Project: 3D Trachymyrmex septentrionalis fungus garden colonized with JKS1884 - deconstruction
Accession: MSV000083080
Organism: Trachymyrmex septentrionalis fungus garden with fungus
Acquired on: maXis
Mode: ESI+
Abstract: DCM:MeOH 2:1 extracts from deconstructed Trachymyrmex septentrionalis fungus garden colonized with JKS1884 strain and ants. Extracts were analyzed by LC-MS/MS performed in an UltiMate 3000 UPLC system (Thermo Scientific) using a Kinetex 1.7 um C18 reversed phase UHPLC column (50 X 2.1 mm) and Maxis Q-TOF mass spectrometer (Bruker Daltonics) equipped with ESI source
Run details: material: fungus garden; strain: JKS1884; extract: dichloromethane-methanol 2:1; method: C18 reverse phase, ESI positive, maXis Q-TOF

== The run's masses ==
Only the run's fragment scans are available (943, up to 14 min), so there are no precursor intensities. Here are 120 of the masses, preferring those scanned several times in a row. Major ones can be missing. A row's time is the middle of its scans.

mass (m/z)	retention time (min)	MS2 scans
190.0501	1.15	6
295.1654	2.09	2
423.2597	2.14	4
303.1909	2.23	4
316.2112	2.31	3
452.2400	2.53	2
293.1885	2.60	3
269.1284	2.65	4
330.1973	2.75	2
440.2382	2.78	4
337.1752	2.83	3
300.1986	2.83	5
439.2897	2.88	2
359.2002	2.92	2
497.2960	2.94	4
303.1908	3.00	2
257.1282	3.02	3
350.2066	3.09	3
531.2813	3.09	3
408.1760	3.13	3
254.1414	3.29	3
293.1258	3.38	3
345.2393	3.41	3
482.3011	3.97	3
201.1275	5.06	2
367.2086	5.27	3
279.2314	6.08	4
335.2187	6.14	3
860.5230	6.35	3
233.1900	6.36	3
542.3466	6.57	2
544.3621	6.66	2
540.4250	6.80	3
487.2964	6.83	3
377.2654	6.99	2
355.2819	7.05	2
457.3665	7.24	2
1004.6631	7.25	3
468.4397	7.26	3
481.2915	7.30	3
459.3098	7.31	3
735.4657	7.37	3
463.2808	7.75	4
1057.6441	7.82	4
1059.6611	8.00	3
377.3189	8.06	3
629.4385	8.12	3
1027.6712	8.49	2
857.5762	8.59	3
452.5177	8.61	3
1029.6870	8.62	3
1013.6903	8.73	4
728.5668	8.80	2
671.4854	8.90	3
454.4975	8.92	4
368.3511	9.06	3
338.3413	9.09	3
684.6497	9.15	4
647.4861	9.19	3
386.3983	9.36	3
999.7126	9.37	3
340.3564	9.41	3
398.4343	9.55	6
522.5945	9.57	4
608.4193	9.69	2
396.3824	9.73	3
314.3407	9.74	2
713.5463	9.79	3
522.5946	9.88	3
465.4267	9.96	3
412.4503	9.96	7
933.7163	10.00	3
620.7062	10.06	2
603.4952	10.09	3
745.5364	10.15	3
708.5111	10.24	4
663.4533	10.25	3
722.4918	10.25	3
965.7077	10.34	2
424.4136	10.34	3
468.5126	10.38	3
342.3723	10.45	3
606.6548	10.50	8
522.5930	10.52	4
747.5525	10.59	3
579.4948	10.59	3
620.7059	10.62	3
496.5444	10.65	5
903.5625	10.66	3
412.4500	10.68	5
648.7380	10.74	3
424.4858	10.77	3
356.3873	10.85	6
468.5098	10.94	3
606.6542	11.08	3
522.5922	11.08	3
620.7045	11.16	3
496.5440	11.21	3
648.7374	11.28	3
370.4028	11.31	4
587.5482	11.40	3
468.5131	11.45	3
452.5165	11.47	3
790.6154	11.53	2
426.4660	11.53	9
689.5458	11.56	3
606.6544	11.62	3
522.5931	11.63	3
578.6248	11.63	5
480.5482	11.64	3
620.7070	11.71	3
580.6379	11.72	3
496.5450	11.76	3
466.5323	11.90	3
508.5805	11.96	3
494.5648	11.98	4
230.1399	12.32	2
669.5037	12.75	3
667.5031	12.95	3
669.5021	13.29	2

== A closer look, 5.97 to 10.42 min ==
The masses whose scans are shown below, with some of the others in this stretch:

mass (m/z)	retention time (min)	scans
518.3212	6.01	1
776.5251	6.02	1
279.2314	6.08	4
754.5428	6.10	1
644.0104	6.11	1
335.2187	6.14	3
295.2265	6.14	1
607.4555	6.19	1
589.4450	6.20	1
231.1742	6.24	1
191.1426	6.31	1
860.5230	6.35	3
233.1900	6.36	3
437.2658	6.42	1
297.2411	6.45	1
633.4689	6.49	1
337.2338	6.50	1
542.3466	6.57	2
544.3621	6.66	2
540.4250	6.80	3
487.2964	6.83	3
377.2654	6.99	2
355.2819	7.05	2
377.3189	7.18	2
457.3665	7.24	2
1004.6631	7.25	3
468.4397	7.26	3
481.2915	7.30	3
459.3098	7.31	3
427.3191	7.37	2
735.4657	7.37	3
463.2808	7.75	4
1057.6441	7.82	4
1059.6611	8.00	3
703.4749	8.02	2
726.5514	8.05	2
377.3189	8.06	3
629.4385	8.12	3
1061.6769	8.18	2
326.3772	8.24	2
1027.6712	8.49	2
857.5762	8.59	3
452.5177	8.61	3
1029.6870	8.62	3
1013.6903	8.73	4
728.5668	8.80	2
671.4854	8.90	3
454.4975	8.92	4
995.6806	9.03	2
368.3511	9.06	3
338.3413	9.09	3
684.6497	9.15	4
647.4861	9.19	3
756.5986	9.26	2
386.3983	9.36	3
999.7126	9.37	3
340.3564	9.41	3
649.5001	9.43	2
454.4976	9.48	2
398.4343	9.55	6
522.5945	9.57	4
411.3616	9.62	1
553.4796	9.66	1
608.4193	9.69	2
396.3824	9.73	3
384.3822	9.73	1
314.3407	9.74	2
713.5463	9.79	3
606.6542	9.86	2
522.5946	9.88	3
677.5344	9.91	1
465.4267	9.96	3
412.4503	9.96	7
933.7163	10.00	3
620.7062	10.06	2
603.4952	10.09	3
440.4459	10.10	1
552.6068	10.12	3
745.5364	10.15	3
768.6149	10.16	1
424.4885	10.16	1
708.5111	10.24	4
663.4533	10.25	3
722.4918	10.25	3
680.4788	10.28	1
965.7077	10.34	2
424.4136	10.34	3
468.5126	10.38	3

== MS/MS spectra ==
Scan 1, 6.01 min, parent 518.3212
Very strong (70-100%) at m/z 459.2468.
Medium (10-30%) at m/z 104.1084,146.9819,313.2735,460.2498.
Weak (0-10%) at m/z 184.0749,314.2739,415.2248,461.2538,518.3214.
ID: Composition C24H50NNaO7P+; not identified further.

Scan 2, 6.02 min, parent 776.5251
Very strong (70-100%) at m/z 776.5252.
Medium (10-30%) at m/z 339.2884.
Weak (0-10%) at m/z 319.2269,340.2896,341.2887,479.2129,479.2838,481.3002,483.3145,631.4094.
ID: [M+Na]+ of C38H71N7O8; a weak lead is Hypocrin NPDG C, CCCCCCCC(=O)NC(C)(C)C(=O)NCC(=O)NC(CC(C)C)C(=O)NC(C)(C)C(=O)NCC(=O)NC(C(=O)NC(CO)CC(C)C)C(C)CC or something close to it. This ion alone may not settle the call. Estimated probability 0.51.
Assigned peaks:
  m/z 479.2129 C20H32N4NaO8+
  m/z 341.2887 C16H38N4NaO2+

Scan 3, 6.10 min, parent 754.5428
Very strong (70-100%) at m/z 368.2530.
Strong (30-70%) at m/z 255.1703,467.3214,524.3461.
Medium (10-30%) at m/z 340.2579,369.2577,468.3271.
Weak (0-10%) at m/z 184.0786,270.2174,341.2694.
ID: [M+H]+ of C38H71N7O8; a weak lead is Hypocrin NPDG C, CCCCCCCC(=O)NC(C)(C)C(=O)NCC(=O)NC(CC(C)C)C(=O)NC(C)(C)C(=O)NCC(=O)NC(C(=O)NC(CO)CC(C)C)C(C)CC or something close to it. Estimated probability 0.52. Likely class: Polypeptides.
Assigned peaks:
  m/z 524.3461 C26H46N5O6+
  m/z 467.3214 C19H43N6O7+
  m/z 340.2579 C13H34N5O5+
  m/z 270.2174 C14H28N3O2+
  m/z 255.1703 C13H23N2O3+

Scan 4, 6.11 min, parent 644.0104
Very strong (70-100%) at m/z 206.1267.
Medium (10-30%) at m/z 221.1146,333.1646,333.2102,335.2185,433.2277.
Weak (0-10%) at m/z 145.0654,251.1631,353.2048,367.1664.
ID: Unassigned.

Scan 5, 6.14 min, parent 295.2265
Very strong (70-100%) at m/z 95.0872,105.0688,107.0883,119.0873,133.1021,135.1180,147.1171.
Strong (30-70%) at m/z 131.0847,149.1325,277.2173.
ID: Best ion formula, uncertain: C18H31O3+.

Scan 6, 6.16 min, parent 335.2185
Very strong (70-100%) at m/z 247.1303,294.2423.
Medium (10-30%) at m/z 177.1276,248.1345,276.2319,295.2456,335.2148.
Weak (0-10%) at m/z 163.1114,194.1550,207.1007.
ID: A weak lead: FA 18:2;O2, C18H32O4, [M+Na]+.

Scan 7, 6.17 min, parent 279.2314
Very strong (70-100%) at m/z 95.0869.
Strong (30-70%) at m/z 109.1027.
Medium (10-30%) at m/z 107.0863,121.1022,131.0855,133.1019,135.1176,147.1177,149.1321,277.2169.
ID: Composition C18H31O2+; not identified further.

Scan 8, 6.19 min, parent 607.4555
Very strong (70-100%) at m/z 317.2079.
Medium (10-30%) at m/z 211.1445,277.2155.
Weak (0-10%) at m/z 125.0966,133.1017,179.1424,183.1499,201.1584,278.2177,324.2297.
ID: Best ion formula, uncertain: C36H63O7+. This ion alone may not settle the call. Much of the strong signal is not assigned to this ion.

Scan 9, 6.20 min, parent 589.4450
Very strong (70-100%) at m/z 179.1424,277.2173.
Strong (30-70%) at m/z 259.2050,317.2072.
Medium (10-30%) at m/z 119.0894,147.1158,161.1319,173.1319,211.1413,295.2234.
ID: Composition C36H61O6+; not identified further. A better scan would help confirm this.

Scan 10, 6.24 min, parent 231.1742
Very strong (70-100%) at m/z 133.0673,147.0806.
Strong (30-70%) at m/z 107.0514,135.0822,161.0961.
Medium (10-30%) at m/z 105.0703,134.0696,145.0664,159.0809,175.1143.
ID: Best ion formula, uncertain: C16H23O+. Much of the strong signal is not assigned to this ion.

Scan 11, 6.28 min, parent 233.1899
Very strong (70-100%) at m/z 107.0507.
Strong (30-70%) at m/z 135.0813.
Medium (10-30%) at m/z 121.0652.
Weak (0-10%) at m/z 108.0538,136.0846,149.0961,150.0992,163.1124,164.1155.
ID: Best ion formula, uncertain: C16H25O+. A better scan would help confirm this. Much of the strong signal is not assigned to this ion.

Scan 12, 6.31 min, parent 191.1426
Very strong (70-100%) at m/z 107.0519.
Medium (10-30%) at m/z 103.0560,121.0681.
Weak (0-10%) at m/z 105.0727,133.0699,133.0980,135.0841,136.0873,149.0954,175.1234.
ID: Best ion formula, uncertain: C13H19O+. This spectrum alone may not be enough to confirm it. Much of the strong signal is not assigned to this ion.

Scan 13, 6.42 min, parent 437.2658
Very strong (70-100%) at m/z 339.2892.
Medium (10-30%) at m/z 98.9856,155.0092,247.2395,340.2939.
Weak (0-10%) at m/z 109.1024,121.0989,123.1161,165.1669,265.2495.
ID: A weak lead: LPA 18:1, C21H41O7P, [M+H]+. A better scan would help confirm this. Estimated probability 0.69.
Assigned peaks:
  m/z 339.2892 C21H39O3+ (loss of H3PO4)
  m/z 109.1024 C8H13+

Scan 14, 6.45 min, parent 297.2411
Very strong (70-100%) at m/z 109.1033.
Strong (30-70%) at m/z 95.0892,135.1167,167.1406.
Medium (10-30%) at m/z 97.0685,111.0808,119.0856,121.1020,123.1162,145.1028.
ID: Composition C18H33O3+; not identified further. A better scan would help confirm this. Much of the strong signal is not assigned to this ion.

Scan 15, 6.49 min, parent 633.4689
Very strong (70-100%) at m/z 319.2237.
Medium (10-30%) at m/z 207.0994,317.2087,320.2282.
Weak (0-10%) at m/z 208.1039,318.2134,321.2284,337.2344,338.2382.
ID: Best ion formula, uncertain: C36H66NaO7+. This ion alone may not settle the call. Estimated probability 0.61.
Assigned peaks:
  m/z 337.2344 C18H34NaO4+
  m/z 319.2237 C18H32NaO3+
  m/z 317.2087 C18H30NaO3+
  m/z 207.0994 C10H16NaO3+

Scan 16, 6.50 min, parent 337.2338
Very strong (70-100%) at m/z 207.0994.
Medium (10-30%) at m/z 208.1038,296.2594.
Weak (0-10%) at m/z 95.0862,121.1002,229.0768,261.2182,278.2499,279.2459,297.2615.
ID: Tentatively Dibutyl sebacate, CCCCOC(=O)CCCCCCCCC(=O)OCCCC (C18H34O4, [M+Na]+). A better scan would help confirm this. Estimated probability 0.51.
Assigned peaks:
  m/z 207.0994 C10H16NaO3+
  m/z 95.0862 C7H11+
Structure candidates for C18H34O4 [M+Na]+, most likely first:
  Dibutyl sebacate, CCCCOC(=O)CCCCCCCCC(=O)OCCCC: 0.51
  none of these: 0.49

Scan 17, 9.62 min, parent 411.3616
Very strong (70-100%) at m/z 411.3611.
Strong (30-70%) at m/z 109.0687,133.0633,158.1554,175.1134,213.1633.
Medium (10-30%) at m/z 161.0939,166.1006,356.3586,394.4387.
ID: Composition C29H47O+; not identified further. A better scan would help confirm this.

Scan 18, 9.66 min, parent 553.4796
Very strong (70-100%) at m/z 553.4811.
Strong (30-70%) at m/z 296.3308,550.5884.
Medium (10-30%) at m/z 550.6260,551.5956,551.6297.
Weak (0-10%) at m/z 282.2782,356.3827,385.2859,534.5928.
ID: Best ion formula, uncertain: C32H66NaO5+. This ion alone may not settle the call.

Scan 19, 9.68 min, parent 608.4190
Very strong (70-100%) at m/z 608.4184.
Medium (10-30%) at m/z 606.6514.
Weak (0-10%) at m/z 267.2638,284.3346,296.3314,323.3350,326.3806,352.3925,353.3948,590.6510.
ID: Best ion formula, uncertain: C36H60NNaO3P+. This ion alone may not settle the call.

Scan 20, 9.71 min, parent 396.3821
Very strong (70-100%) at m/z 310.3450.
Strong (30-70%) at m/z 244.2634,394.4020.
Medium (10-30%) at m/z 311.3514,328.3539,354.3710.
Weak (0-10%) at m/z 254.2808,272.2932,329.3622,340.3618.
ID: Best ion formula, uncertain: C25H50NO2+. A better scan would help confirm this.

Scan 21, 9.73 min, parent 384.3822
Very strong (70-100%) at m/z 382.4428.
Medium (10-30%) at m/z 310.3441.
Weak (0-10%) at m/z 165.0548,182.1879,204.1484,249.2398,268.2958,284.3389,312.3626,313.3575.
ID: Composition C24H50NO2+; not identified further. Much of the strong signal is not assigned to this ion.

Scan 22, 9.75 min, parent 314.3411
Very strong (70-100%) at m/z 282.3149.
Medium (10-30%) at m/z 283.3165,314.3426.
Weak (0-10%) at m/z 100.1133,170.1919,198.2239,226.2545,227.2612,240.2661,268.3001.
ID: Formula candidates: C20H44NO+ 0.60. If right, neutral C20H43NO, [M+H]+. If C20H44NO+: fragments: 282.3149 C19H40N+, 268.3001 C18H38N+, 226.2545 C15H32N+, 100.1133 C6H14N+.

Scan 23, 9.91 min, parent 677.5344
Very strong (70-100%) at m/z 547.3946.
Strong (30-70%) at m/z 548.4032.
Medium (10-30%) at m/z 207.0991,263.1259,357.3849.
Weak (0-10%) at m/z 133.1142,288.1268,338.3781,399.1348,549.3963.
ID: Best ion formula, uncertain: C41H73O7+. A better scan would help confirm this.

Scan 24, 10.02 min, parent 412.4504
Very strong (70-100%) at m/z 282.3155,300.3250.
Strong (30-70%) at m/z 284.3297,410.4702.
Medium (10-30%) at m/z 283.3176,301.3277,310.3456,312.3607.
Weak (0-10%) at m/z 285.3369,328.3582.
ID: Composition C27H58NO+; not identified further. A better scan would help confirm this.

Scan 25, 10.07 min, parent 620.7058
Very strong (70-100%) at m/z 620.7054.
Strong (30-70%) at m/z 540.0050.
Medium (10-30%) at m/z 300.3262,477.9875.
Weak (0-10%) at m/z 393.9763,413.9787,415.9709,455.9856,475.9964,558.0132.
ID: Likely inorganic or metal-containing ion. A better scan would help confirm this. Estimated probability 0.78.

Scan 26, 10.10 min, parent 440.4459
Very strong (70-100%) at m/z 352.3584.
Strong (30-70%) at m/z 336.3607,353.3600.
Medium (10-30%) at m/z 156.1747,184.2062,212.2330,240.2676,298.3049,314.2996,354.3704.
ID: Best ion formula, uncertain: C28H58NO2+.

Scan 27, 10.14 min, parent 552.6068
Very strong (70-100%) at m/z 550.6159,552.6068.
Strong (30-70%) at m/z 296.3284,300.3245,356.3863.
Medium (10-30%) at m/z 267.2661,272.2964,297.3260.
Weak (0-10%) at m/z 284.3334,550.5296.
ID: Best ion formula, uncertain: C37H78NO+. A better scan would help confirm this.

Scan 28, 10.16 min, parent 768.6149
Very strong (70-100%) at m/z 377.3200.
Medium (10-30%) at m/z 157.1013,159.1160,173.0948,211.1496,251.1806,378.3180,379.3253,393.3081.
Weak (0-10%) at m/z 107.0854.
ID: Best ion formula, uncertain: C48H82NO6+. A better scan would help confirm this. Estimated probability 0.80.
Assigned peaks:
  m/z 378.3180 C27H40N+
  m/z 377.3200 C28H41+
  m/z 251.1806 C19H23+
  m/z 211.1496 C16H19+
  m/z 157.1013 C12H13+
  m/z 107.0854 C8H11+

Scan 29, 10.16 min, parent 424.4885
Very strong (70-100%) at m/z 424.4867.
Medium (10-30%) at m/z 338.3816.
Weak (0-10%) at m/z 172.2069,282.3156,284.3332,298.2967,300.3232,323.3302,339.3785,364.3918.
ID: Best ion formula, uncertain: C29H62N+. A better scan would help confirm this.

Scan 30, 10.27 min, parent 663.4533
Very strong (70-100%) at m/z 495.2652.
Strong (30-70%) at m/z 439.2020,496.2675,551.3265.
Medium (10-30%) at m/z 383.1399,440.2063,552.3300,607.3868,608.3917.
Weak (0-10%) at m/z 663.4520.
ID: Level 2: Tris(2,4-di-tert-butylphenyl)phosphate | C42H63O4P | [M+H]+ | CC(C)(C)c1ccc(OP(=O)(Oc2ccc(C(C)(C)C)cc2C(C)(C)C)Oc2ccc(C(C)(C)C)cc2C(C)(C)C)c(C(C)(C)C)c1. (Organic acids and derivatives / Organic phosphoric acids and derivatives).
Assigned peaks:
  m/z 663.4520 C42H64O4P+ precursor
  m/z 495.2652 C30H40O4P+
  m/z 383.1399 C22H24O4P+

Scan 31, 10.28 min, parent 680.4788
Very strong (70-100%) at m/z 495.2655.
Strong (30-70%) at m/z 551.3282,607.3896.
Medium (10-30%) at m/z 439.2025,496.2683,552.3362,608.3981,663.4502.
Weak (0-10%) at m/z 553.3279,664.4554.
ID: Appears at about the same time as scan 30, and together they fit one molecule, C42H63O4P, as [M+H]+ there and [M+NH4]+ here. Likely Tris(2,4-di-tert-butylphenyl)phosphate, CC(C)(C)c1ccc(OP(=O)(Oc2ccc(C(C)(C)C)cc2C(C)(C)C)Oc2ccc(C(C)(C)C)cc2C(C)(C)C)c(C(C)(C)C)c1 (C42H63O4P, [M+NH4]+). Estimated probability 0.80.
Assigned peaks:
  m/z 608.3981 C38H57O4P+•
  m/z 607.3896 C38H56O4P+ (loss of C4H11N)
  m/z 552.3362 C34H49O4P+•
  m/z 551.3282 C34H48O4P+
  m/z 495.2655 C30H40O4P+
  m/z 439.2025 C26H32O4P+
Structure candidates for C42H63O4P [M+NH4]+, most likely first:
  Tris(2,4-di-tert-butylphenyl)phosphate, CC(C)(C)c1ccc(OP(=O)(Oc2ccc(C(C)(C)C)cc2C(C)(C)C)Oc2ccc(C(C)(C)C)cc2C(C)(C)C)c(C(C)(C)C)c1: 0.80
  none of these: 0.20

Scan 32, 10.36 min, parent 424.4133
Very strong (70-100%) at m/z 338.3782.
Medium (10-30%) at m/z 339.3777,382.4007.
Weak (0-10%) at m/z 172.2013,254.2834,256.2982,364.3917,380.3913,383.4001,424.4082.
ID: Best ion formula, uncertain: C27H54NO2+. A better scan would help confirm this. Estimated probability 0.70.
Assigned peaks:
  m/z 380.3913 C25H50NO+ (loss of C2H4O)
  m/z 338.3782 C23H48N+ (loss of C4H6O2)

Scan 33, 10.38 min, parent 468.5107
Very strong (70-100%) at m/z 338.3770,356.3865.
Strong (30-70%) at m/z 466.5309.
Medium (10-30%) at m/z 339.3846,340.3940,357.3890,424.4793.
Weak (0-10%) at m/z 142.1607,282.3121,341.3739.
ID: Best ion formula, uncertain: C31H66NO+.

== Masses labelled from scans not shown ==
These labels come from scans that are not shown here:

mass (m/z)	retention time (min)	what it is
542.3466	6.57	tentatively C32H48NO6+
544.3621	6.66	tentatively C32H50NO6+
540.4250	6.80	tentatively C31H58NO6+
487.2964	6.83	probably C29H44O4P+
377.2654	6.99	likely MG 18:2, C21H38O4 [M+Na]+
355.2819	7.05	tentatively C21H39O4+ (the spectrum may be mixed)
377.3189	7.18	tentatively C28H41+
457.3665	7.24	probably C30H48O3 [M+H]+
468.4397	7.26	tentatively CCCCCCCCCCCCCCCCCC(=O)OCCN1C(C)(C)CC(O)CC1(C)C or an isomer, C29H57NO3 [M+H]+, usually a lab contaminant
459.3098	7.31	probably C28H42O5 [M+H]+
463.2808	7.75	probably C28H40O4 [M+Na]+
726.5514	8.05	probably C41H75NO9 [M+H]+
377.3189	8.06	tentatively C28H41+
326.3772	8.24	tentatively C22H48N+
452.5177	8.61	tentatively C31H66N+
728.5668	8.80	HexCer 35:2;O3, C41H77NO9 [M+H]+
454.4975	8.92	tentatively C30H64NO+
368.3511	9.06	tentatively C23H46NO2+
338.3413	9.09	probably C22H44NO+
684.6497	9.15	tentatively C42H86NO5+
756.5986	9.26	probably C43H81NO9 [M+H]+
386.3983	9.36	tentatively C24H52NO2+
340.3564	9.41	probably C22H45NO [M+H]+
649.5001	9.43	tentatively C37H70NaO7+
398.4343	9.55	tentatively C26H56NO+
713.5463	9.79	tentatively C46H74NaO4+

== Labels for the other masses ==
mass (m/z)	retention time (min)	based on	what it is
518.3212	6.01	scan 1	probably C24H50NNaO7P+
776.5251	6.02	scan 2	tentatively Hypocrin NPDG C or an isomer, C38H71N7O8 [M+Na]+
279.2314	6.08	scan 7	probably C18H31O2+
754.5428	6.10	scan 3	tentatively Hypocrin NPDG C or an isomer, C38H71N7O8 [M+H]+
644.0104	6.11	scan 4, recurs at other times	unknown (perhaps background, or a peak's tail)
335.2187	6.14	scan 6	tentatively FA 18:2;O2, C18H32O4 [M+Na]+
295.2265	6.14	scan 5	tentatively C18H31O3+
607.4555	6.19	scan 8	tentatively C36H63O7+ (the spectrum may be mixed)
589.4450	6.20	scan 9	probably C36H61O6+
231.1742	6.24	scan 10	tentatively C16H23O+ (the spectrum may be mixed)
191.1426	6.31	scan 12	tentatively C13H19O+ (the spectrum may be mixed)
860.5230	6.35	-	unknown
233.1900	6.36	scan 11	tentatively C16H25O+ (the spectrum may be mixed)
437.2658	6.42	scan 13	tentatively LPA 18:1, C21H41O7P [M+H]+
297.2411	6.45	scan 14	probably C18H33O3+ (the spectrum may be mixed)
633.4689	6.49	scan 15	tentatively C36H66NaO7+
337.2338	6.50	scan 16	tentatively Dibutyl sebacate, C18H34O4 [M+Na]+, usually a lab contaminant
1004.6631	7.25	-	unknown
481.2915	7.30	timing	probably [M+Na]+ of the molecule that gives 459.3098 (C28H42O5)
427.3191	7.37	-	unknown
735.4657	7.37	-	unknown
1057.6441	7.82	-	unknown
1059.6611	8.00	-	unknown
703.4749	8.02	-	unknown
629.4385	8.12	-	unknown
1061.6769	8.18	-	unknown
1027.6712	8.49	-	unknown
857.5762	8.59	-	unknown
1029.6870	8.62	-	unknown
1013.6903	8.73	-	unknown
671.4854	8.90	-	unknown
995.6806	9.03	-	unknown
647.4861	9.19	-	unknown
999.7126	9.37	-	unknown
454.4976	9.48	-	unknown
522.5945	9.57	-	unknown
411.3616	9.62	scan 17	probably C29H47O+
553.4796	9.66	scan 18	tentatively C32H66NaO5+
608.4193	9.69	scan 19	tentatively C36H60NNaO3P+
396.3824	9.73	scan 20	tentatively C25H50NO2+
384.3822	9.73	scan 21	probably C24H50NO2+ (the spectrum may be mixed)
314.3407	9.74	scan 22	unknown
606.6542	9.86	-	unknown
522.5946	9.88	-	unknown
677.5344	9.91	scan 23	tentatively C41H73O7+
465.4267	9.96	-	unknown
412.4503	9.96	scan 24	probably C27H58NO+
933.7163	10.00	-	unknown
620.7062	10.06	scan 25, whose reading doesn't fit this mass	unknown
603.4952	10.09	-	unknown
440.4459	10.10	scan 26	tentatively C28H58NO2+
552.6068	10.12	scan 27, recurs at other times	tentatively C37H78NO+ (perhaps background, or a peak's tail)
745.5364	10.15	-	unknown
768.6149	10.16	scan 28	tentatively C48H82NO6+
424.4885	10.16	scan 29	tentatively C29H62N+
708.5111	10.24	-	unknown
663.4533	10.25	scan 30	putatively Tris(2,4-di-tert-butylphenyl)phosphate, C42H63O4P [M+H]+, usually a lab contaminant
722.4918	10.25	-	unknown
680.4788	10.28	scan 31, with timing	probably [M+NH4]+ of the molecule that gives 663.4533 (putatively Tris(2,4-di-tert-butylphenyl)phosphate), usually a lab contaminant
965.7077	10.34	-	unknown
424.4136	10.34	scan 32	tentatively C27H54NO2+
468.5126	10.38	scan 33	tentatively C31H66NO+

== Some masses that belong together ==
- At 7.31 min, 2 masses probably come from one molecule, C28H42O5: 459.3098 [M+H]+ and 481.2915 [M+Na]+.
- At 10.25 min, 2 masses probably come from one molecule, putatively Tris(2,4-di-tert-butylphenyl)phosphate (C42H63O4P), usually a lab contaminant: 663.4533 [M+H]+ and 680.4788 [M+NH4]+.